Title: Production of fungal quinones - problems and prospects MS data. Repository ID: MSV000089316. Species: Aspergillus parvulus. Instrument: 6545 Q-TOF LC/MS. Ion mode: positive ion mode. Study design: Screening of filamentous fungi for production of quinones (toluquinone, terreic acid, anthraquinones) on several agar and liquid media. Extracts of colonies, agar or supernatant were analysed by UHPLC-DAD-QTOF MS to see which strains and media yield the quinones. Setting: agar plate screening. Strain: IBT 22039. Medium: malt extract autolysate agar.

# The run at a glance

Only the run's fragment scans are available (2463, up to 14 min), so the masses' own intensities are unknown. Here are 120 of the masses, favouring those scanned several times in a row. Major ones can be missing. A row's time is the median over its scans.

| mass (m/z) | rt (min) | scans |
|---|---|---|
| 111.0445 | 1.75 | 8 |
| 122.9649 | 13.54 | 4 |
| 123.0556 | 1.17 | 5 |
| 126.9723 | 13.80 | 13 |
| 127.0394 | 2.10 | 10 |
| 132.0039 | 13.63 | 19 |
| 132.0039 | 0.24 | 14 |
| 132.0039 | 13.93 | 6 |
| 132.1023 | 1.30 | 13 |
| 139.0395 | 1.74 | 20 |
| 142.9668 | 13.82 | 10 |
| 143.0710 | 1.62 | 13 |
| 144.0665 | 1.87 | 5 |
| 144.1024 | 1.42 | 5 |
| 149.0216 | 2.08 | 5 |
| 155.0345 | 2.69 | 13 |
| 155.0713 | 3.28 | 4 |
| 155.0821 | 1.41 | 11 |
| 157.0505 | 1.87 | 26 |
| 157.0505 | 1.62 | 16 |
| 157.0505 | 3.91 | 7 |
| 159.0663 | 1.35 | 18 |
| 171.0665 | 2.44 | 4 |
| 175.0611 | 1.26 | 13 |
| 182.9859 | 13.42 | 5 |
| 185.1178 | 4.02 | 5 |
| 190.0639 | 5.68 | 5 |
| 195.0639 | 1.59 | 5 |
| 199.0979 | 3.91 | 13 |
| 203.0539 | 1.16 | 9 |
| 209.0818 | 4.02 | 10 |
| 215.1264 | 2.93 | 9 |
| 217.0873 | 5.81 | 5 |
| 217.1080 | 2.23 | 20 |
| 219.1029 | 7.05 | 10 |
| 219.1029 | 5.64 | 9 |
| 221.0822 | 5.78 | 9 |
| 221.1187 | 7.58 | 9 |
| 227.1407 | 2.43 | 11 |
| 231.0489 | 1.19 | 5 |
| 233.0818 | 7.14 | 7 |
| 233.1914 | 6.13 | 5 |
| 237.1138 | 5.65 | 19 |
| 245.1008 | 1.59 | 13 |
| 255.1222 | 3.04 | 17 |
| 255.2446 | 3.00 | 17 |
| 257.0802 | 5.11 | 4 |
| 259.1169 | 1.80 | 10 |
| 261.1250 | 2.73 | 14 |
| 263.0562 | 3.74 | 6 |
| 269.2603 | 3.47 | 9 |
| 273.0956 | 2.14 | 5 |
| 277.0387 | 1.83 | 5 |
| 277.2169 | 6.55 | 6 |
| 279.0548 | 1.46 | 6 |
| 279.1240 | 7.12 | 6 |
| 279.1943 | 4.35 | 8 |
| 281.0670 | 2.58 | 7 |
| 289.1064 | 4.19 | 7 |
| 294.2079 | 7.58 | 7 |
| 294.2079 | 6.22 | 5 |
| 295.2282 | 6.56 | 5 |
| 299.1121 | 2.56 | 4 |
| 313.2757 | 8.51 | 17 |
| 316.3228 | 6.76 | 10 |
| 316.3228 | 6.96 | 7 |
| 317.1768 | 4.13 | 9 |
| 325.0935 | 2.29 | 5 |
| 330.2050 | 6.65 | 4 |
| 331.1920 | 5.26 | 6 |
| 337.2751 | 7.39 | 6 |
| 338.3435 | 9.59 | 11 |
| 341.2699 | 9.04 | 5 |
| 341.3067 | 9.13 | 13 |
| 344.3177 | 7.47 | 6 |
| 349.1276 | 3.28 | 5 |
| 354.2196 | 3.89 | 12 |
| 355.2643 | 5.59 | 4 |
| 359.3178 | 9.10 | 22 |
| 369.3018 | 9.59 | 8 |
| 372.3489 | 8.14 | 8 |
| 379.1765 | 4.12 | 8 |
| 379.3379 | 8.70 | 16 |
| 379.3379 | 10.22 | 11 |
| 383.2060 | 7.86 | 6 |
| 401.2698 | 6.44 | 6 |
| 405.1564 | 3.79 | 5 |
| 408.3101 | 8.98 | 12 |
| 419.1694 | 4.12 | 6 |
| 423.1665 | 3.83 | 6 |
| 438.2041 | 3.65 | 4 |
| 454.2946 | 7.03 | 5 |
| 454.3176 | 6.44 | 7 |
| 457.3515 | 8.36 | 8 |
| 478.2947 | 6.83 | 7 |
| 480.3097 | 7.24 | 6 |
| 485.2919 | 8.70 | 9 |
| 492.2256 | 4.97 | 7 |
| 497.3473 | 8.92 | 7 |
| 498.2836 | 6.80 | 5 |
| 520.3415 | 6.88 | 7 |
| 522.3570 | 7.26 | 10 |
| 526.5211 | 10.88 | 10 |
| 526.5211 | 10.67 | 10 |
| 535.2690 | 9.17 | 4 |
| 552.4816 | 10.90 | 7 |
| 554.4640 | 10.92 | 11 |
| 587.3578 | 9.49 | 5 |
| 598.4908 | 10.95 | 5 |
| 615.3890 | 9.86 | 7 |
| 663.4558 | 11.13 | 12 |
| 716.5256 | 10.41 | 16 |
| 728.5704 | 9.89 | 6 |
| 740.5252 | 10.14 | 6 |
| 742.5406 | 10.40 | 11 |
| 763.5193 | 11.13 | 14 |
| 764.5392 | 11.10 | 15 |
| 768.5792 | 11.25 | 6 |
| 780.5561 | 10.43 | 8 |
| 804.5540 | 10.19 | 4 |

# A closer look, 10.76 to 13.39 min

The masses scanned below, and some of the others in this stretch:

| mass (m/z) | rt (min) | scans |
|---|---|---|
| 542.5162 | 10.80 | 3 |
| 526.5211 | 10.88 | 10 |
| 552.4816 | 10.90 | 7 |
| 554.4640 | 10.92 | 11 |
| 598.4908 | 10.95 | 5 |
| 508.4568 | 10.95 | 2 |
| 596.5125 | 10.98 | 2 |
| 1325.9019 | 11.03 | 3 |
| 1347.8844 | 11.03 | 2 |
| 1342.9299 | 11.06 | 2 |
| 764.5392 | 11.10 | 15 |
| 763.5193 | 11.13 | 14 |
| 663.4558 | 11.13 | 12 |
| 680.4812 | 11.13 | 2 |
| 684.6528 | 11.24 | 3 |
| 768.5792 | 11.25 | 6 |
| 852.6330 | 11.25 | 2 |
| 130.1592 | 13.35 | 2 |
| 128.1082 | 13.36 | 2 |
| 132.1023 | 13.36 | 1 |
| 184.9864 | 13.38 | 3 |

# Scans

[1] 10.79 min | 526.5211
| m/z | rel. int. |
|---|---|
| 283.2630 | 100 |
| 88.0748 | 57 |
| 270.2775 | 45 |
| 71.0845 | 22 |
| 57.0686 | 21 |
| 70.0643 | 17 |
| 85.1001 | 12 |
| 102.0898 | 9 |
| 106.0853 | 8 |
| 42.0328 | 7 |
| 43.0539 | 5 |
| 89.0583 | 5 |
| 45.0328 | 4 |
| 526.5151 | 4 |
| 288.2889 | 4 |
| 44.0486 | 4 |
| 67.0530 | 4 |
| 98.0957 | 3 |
The ion is C33H68NO3+.
Peak assignments:
- 43.0539: C3H7+
- 45.0328: C2H5O+
- 57.0686: C4H9+
- 71.0845: C5H11+
- 85.1001: C6H13+
- 270.2775: C17H36NO+
- 526.5151: precursor

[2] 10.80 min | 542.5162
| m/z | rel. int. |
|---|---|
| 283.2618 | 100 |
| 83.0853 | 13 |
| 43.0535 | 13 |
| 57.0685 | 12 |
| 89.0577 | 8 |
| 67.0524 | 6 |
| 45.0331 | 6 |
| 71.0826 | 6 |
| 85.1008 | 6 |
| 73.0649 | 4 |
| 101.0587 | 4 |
Tentative formulas, best first: C33H68NO4+, score 0.78. Under C33H68NO4+: assigned ions: 283.2618 C18H35O2+, 85.1008 C6H13+, 83.0853 C6H11+, 73.0649 C4H9O+, 57.0685 C4H9+, 45.0331 C2H5O+, 43.0535 C3H7+.

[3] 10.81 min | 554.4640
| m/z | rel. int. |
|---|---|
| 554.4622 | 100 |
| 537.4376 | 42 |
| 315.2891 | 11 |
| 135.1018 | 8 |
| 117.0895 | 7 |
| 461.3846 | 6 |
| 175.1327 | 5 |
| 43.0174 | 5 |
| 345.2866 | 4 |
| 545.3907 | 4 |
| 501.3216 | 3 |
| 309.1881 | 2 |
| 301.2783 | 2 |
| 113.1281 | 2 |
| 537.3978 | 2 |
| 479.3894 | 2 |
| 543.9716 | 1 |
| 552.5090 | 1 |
Ion formula probably C29H64NO8+. This scan alone may not settle the call.

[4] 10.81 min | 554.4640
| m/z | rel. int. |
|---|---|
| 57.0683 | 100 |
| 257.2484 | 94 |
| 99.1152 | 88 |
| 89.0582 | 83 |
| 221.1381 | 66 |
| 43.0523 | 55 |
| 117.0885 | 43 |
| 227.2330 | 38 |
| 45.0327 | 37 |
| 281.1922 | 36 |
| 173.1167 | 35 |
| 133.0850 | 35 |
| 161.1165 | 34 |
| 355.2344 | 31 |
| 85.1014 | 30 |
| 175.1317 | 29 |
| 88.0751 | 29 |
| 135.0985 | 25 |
Ion formula probably C29H64NO8+.
Peak assignments:
- 45.0327: C2H5O+
- 85.1014: C6H13+
- 99.1152: C7H15+
- 161.1165: C8H17O3+
- 173.1167: C9H17O3+
- 175.1317: C9H19O3+

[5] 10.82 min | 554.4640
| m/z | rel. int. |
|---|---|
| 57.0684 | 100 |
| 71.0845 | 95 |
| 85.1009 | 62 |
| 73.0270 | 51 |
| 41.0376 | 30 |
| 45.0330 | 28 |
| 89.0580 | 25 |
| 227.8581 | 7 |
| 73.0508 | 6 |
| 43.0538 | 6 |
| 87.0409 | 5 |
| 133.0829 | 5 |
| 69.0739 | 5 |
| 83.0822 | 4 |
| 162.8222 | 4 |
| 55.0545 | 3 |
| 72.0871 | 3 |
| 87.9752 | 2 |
Ion formula probably C29H64NO8+. This scan alone may not settle the call.
Candidates for C29H60O8 [M+NH4]+, with the chance of each:
- CCCCCCCCCCCCCCCOCCOCCOCCOCCOCCOCCOCCO (0.15)
- CCCCCCCCCCCCOCCOCCOCCOCCOCCCCCOCCOCCO (0.04)
- other (0.81)
Peak assignments:
- 41.0376: C3H5+
- 43.0538: C3H7+
- 45.0330: C2H5O+
- 71.0845: C5H11+
- 73.0270: C3H5O2+
- 85.1009: C6H13+

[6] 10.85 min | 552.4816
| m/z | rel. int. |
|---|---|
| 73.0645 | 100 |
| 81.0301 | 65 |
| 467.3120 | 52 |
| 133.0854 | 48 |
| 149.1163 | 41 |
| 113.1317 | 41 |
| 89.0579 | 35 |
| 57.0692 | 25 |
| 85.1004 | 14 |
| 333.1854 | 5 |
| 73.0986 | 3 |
Fragments with one fitting formula: 149.1163 C7H17O3+, 133.0854 C6H13O3+, 113.1317 C8H17+, 85.1004 C6H13+, 73.0645 C4H9O+, 57.0692 C4H9+. Possible markers: 133.0854 (polyethylene glycol unit).

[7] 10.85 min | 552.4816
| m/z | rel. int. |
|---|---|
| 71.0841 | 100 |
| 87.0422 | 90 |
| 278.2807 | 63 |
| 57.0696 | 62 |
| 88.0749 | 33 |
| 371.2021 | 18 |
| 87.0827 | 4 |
Fragments with one fitting formula: 88.0749 C4H10NO+, 57.0696 C4H9+.

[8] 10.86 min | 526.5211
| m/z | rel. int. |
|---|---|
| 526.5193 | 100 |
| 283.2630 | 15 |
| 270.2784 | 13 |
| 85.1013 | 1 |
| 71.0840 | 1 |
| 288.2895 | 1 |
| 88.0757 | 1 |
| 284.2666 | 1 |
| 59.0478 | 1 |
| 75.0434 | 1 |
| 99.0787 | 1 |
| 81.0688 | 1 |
The ion is C33H68NO3+. This scan alone may not settle the call.

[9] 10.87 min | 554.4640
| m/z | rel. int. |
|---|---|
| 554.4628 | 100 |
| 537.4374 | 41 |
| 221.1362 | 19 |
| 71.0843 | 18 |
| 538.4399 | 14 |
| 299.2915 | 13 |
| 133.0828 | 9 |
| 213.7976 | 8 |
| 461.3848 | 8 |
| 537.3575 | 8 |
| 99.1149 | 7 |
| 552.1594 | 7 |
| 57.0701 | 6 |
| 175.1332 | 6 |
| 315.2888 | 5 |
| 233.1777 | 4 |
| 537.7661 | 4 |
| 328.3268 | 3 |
Fragments with one fitting formula: 71.0843 C5H11+, 57.0701 C4H9+.

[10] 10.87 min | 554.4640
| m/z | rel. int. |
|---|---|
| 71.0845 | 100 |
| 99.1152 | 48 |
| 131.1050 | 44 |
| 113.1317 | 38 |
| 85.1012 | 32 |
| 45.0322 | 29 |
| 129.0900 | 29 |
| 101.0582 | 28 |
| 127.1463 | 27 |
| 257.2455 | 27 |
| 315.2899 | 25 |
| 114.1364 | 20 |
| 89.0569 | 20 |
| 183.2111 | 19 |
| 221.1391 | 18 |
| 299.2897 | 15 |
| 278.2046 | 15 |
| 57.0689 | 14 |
Ion formula probably C29H64NO8+.
Candidates for C29H60O8 [M+NH4]+, with the chance of each:
- CCCCCCCCCCCCCCCOCCOCCOCCOCCOCCOCCOCCO (0.19)
- CCCCCCCCCCCCCOCC(C)OCC(C)OCCOCCOCCOCCOCCO (0.04)
- other (0.77)
Peak assignments:
- 45.0322: C2H5O+
- 57.0689: C4H9+
- 71.0845: C5H11+
- 85.1012: C6H13+
- 99.1152: C7H15+
- 101.0582: C5H9O2+
- 113.1317: C8H17+
- 127.1463: C9H19+
- 129.0900: C7H13O2+
- 131.1050: C7H15O2+
- 257.2455: C16H33O2+

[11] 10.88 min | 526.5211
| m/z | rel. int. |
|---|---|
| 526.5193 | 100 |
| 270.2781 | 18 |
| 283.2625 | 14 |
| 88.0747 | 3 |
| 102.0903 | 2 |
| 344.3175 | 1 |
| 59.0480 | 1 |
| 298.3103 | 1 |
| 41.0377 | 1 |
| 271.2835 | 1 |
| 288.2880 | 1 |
Ion C33H68NO3+, likely [M+H]+ of C33H67NO3; structure open. This scan alone may not settle the call.
Peak assignments:
- 41.0377: C3H5+
- 59.0480: C3H7O+
- 88.0747: C4H10NO+
- 102.0903: C5H12NO+
- 270.2781: C17H36NO+
- 283.2625: C18H35O2+
- 526.5193: precursor

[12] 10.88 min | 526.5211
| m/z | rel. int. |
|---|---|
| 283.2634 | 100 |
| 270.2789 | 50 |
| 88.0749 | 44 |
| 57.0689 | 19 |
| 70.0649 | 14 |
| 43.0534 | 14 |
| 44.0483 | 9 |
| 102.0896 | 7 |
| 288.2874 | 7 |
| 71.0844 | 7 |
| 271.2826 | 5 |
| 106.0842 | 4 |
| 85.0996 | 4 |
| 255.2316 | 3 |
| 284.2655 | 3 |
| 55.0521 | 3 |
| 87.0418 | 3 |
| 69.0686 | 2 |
The ion is C33H68NO3+. This scan alone may not settle the call.

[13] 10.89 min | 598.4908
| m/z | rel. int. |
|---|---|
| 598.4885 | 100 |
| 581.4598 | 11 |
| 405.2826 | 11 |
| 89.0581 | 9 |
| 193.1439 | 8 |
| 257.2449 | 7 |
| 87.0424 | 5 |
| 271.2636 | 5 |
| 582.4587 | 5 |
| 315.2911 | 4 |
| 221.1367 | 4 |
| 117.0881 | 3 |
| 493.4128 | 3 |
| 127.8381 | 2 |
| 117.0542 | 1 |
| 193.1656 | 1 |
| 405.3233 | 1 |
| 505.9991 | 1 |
Ion formula probably C31H68NO9+. This scan alone may not settle the call.

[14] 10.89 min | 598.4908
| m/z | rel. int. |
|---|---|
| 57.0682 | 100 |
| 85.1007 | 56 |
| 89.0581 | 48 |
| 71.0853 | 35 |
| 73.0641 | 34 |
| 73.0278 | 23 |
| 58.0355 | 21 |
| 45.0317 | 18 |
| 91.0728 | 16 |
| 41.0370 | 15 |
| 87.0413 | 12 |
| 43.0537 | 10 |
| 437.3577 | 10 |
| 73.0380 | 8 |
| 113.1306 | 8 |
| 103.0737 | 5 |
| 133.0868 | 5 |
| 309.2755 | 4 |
Ion C31H68NO9+, likely [M+NH4]+ of C31H64O9; structure open. Much of the strong signal is not assigned to this ion.

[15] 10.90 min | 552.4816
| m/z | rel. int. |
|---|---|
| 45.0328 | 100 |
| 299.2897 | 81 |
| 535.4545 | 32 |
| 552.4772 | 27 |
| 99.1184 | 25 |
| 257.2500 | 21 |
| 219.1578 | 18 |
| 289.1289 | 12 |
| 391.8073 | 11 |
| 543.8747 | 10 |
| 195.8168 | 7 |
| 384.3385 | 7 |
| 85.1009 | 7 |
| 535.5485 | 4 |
Fragments with one fitting formula: 85.1009 C6H13+, 45.0328 C2H5O+.

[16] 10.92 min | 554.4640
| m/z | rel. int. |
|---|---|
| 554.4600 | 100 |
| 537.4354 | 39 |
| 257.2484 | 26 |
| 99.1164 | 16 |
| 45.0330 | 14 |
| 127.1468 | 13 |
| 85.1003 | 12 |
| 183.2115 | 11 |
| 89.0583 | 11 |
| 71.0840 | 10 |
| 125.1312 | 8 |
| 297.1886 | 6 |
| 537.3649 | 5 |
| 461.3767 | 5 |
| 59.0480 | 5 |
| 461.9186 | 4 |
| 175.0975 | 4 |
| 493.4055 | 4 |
The ion is C29H64NO8+. This scan alone may not settle the call.
Candidates for C29H60O8 [M+NH4]+, with the chance of each:
- CCCCCCCCCCCCCCCOCCOCCOCCOCCOCCOCCOCCO (0.25)
- other (0.75)
Peak assignments:
- 45.0330: C2H5O+
- 59.0480: C3H7O+
- 85.1003: C6H13+
- 99.1164: C7H15+
- 125.1312: C9H17+
- 127.1468: C9H19+
- 297.1886: C13H29O7+
- 493.4055: C27H57O7+ (loss of C2H7NO)
- 537.4354: C29H61O8+ (loss of NH3)
- 554.4600: precursor

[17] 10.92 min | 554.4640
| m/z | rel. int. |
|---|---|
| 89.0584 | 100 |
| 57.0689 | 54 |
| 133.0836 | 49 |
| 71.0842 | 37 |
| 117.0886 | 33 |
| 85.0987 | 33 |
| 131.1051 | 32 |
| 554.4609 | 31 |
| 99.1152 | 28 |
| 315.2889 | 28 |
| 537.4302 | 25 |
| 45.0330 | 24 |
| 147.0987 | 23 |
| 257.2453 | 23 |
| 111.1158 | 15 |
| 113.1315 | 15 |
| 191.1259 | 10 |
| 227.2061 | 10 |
Ion C29H64NO8+, likely [M+NH4]+ of C29H60O8; structure open.
Candidates for C29H60O8 [M+NH4]+, with the chance of each:
- CCCCCCCCCCCCCCCOCCOCCOCCOCCOCCOCCOCCO (0.31)
- other (0.69)
Peak assignments:
- 45.0330: C2H5O+
- 57.0689: C4H9+
- 71.0842: C5H11+
- 99.1152: C7H15+
- 111.1158: C8H15+
- 113.1315: C8H17+
- 131.1051: C7H15O2+
- 191.1259: C9H19O4+
- 257.2453: C16H33O2+
- 537.4302: C29H61O8+ (loss of NH3)
- 554.4609: precursor

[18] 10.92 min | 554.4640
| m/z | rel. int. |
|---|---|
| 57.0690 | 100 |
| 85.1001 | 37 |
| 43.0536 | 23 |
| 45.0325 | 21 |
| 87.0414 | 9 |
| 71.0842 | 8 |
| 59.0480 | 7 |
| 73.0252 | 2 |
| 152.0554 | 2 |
Ion C29H64NO8+, likely [M+NH4]+ of C29H60O8; structure open. Class: Organooxygen compounds.
Candidates for C29H60O8 [M+NH4]+, with the chance of each:
- CCCCCCCCCCCCCCCOCCOCCOCCOCCOCCOCCOCCO (0.19)
- CCCCCCCCCCCCOCCOCCOCCOCCOCCCCCOCCOCCO (0.06)
- CCCCCCCCCCCCCOCC(C)OCC(C)OCCOCCOCCOCCOCCO (0.06)
- CCCCCCCCCCCCCCOCC(C)OCCOCCOCCOCCOCCOCCO (0.04)
- CCCCCCCCCCCCOCC(C)OCC(C)OCC(C)OCCOCCOCCOCCO (0.03)
- other (0.62)
Peak assignments:
- 43.0536: C3H7+
- 45.0325: C2H5O+
- 57.0690: C4H9+
- 59.0480: C3H7O+
- 71.0842: C5H11+
- 85.1001: C6H13+

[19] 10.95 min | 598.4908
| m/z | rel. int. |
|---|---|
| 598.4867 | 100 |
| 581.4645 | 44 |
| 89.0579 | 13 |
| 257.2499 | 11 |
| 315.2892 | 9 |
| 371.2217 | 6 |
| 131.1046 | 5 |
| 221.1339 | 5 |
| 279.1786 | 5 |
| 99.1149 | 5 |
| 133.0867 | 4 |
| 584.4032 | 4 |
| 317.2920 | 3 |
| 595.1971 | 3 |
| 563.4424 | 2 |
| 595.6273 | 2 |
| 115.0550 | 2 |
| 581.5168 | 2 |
Ion formula probably C31H68NO9+. This scan alone may not settle the call.

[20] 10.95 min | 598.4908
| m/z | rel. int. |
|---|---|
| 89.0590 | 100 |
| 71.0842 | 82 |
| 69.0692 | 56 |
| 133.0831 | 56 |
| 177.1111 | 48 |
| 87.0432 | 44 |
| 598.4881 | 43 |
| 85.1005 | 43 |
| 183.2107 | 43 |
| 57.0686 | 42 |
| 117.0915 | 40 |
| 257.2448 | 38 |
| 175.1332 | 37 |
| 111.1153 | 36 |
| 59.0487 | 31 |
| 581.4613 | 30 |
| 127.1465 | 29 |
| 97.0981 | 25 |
The ion is C31H68NO9+.
Peak assignments:
- 57.0686: C4H9+
- 59.0487: C3H7O+
- 69.0692: C5H9+
- 71.0842: C5H11+
- 85.1005: C6H13+
- 87.0432: C4H7O2+
- 111.1153: C8H15+
- 127.1465: C9H19+
- 257.2448: C16H33O2+
- 581.4613: C31H65O9+ (loss of NH3)
- 598.4881: precursor

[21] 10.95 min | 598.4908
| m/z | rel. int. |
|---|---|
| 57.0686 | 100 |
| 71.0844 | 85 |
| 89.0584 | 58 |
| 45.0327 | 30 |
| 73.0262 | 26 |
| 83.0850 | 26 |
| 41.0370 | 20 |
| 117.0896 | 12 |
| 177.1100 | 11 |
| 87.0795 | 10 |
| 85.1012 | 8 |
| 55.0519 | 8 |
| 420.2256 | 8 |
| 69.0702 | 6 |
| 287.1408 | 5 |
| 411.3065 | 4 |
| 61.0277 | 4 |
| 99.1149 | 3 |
Ion C31H68NO9+, likely [M+NH4]+ of C31H64O9; structure open. Class: Organooxygen compounds.
Candidates for C31H64O9 [M+NH4]+, with the chance of each:
- CCCCCCCCCCCCOCC(C)OCC(C)OCC(C)OCCOCCOCCOCCOCCO (0.20)
- CCCCCCCCCCCCCCCOCCOCCOCCOCCOCCOCCOCCOCCO (0.12)
- CCCCCCCCCCCCCOCC(C)OCC(C)OCCOCCOCCOCCOCCOCCO (0.06)
- other (0.62)
Peak assignments:
- 45.0327: C2H5O+
- 57.0686: C4H9+
- 61.0277: C2H5O2+
- 69.0702: C5H9+
- 71.0844: C5H11+
- 83.0850: C6H11+
- 85.1012: C6H13+
- 87.0795: C5H11O+
- 117.0896: C6H13O2+

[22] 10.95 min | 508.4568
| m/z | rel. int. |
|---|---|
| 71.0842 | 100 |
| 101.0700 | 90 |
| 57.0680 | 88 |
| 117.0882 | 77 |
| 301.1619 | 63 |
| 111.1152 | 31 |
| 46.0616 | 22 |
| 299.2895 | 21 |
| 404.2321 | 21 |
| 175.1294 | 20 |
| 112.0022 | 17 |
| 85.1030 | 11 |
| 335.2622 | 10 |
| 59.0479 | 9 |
Fragments with one fitting formula: 112.0022 C4H2NO3+, 111.1152 C8H15+, 101.0700 C4H9N2O+, 71.0842 C5H11+, 59.0479 C3H7O+.

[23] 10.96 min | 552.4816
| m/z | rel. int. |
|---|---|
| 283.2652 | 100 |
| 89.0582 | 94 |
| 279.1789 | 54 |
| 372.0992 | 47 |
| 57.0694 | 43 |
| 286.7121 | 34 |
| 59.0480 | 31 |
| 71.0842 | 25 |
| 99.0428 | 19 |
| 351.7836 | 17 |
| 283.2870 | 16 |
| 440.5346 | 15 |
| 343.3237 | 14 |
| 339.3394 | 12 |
Fragments with one fitting formula: 71.0842 C5H11+, 59.0480 C3H7O+, 57.0694 C4H9+.

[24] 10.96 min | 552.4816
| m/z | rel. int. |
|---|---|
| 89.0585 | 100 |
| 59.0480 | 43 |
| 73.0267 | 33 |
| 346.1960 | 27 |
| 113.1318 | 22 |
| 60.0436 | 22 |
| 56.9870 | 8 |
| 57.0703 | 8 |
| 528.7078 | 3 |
Fragments with one fitting formula: 113.1318 C8H17+, 89.0585 C4H9O2+, 60.0436 C2H6NO+, 59.0480 C3H7O+, 57.0703 C4H9+. Possible markers: 89.0585 (polyethylene glycol unit).

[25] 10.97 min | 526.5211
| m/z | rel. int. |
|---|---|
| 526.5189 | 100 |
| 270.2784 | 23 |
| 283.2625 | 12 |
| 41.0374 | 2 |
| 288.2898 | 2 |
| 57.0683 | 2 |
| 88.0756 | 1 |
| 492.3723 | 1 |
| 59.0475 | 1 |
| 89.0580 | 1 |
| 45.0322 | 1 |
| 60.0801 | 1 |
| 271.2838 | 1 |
Ion C33H68NO3+, likely [M+H]+ of C33H67NO3; structure open. Class: Fatty Acyls. This scan alone may not settle the call.
Peak assignments:
- 41.0374: C3H5+
- 45.0322: C2H5O+
- 88.0756: C4H10NO+
- 270.2784: C17H36NO+
- 283.2625: C18H35O2+
- 526.5189: precursor

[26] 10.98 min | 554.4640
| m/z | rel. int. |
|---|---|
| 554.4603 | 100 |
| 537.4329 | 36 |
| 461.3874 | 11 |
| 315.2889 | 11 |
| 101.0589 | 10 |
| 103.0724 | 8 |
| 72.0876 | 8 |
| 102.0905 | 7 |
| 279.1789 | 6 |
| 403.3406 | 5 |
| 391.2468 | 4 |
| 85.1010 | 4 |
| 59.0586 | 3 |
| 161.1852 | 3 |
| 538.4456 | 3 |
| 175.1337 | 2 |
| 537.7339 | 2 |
Ion formula probably C29H64NO8+. This scan alone may not settle the call.
Candidates for C29H60O8 [M+NH4]+, with the chance of each:
- CCCCCCCCCCCCCCCOCCOCCOCCOCCOCCOCCOCCO (0.17)
- CCCCCCCCCCCCOCCOCCOCCOCCOCCCCCOCCOCCO (0.03)
- other (0.80)
Peak assignments:
- 85.1010: C6H13+
- 101.0589: C5H9O2+
- 279.1789: C13H27O6+
- 537.4329: C29H61O8+ (loss of NH3)
- 554.4603: precursor

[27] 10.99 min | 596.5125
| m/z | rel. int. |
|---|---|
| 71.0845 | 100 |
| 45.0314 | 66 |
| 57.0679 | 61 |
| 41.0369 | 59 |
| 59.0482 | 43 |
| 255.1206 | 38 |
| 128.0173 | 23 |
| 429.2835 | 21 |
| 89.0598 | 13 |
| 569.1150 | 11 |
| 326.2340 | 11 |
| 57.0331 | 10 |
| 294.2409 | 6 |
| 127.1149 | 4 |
Ion formula probably C32H70NO8+.

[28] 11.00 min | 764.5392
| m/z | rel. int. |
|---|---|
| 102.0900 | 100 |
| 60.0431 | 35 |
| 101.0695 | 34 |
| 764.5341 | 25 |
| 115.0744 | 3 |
Fragments with one fitting formula: 101.0695 C4H9N2O+, 60.0431 C2H6NO+.

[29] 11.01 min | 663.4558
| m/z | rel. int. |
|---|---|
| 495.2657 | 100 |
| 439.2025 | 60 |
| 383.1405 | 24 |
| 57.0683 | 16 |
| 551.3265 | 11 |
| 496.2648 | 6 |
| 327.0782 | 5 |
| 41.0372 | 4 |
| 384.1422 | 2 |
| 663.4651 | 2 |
The ion is C42H64O4P+. This scan alone may not settle the call.

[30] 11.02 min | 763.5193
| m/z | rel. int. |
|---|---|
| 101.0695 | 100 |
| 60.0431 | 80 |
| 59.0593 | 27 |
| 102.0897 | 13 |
Fragments with one fitting formula: 101.0695 C4H9N2O+, 59.0593 C2H7N2+.

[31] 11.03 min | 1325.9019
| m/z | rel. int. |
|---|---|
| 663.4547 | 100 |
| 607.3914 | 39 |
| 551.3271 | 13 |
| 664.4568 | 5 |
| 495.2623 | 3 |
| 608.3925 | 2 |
The ion is C84H127O8P2+. Another ion of the same compound would help confirm this. Much of the strong signal is not assigned to this ion.

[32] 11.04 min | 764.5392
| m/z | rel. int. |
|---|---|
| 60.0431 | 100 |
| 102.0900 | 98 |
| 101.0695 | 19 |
Fragments with one fitting formula: 101.0695 C4H9N2O+, 60.0431 C2H6NO+.

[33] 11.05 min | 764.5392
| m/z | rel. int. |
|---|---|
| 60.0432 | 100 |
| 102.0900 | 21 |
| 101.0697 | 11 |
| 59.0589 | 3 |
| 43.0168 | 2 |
Fragments with one fitting formula: 101.0697 C4H9N2O+, 60.0432 C2H6NO+.

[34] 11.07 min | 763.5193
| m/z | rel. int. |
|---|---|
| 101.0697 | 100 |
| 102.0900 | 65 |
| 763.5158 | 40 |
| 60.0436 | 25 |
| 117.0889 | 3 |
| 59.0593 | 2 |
Fragments with one fitting formula: 101.0697 C4H9N2O+, 60.0436 C2H6NO+.

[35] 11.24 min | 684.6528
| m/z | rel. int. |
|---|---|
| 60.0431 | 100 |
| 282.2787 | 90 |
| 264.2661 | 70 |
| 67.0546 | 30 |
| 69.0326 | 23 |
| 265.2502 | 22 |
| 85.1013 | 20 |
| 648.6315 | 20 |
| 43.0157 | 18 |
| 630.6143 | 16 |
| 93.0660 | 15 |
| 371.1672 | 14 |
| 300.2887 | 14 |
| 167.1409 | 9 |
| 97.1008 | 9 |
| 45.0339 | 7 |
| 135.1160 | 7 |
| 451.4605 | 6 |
Likely the lipid Cer 42:0;O4 (C42H85NO5, [M+H]+).
Peak assignments:
- 45.0339: C2H5O+
- 60.0431: C2H6NO+
- 67.0546: C5H7+
- 69.0326: C4H5O+
- 85.1013: C6H13+
- 97.1008: C7H13+
- 135.1160: C10H15+
- 264.2661: C18H34N+
- 265.2502: C18H33O+
- 282.2787: C18H36NO+
- 300.2887: C18H38NO2+
- 630.6143: C42H80NO2+ (loss of 3 H2O)

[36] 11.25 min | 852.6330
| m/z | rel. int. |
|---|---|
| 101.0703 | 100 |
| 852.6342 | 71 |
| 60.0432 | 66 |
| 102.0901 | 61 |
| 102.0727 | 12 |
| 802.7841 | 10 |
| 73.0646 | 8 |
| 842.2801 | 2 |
Fragments with one fitting formula: 101.0703 C4H9N2O+, 73.0646 C4H9O+, 60.0432 C2H6NO+.

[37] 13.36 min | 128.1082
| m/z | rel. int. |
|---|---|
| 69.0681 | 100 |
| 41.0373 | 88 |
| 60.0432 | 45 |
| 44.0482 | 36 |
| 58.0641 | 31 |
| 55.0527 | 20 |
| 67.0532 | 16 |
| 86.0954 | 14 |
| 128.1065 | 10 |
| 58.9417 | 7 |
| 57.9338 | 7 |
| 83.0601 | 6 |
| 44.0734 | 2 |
Ion formula probably C7H14NO+. This spectrum alone may not be enough to confirm it.

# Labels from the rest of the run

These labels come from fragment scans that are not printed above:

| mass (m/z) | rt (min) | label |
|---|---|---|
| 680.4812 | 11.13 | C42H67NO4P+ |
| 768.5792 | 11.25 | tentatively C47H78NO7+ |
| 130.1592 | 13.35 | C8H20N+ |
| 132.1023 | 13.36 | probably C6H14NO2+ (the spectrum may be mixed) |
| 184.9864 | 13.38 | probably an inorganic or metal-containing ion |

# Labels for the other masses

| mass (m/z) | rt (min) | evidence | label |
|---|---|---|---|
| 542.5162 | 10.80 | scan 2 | unassigned |
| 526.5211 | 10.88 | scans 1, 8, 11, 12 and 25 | probably C33H67NO3 [M+H]+ |
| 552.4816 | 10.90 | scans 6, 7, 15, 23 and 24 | unassigned |
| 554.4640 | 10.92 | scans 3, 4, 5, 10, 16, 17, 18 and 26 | probably C29H60O8 [M+NH4]+ |
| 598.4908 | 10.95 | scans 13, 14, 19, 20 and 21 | probably C31H64O9 [M+NH4]+ (the spectrum may be mixed) |
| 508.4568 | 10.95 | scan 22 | unassigned |
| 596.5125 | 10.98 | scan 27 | tentatively C32H70NO8+ |
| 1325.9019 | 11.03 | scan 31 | probably C84H127O8P2+ (the spectrum may be mixed) |
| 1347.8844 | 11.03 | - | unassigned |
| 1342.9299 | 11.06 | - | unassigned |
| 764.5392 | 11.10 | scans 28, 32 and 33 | unassigned |
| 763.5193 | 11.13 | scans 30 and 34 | unassigned |
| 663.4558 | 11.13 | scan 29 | probably C42H64O4P+ |
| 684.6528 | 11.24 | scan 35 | likely Cer 42:0;O4, C42H85NO5 [M+H]+ |
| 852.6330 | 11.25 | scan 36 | unassigned |
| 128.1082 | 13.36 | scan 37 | tentatively C7H14NO+ |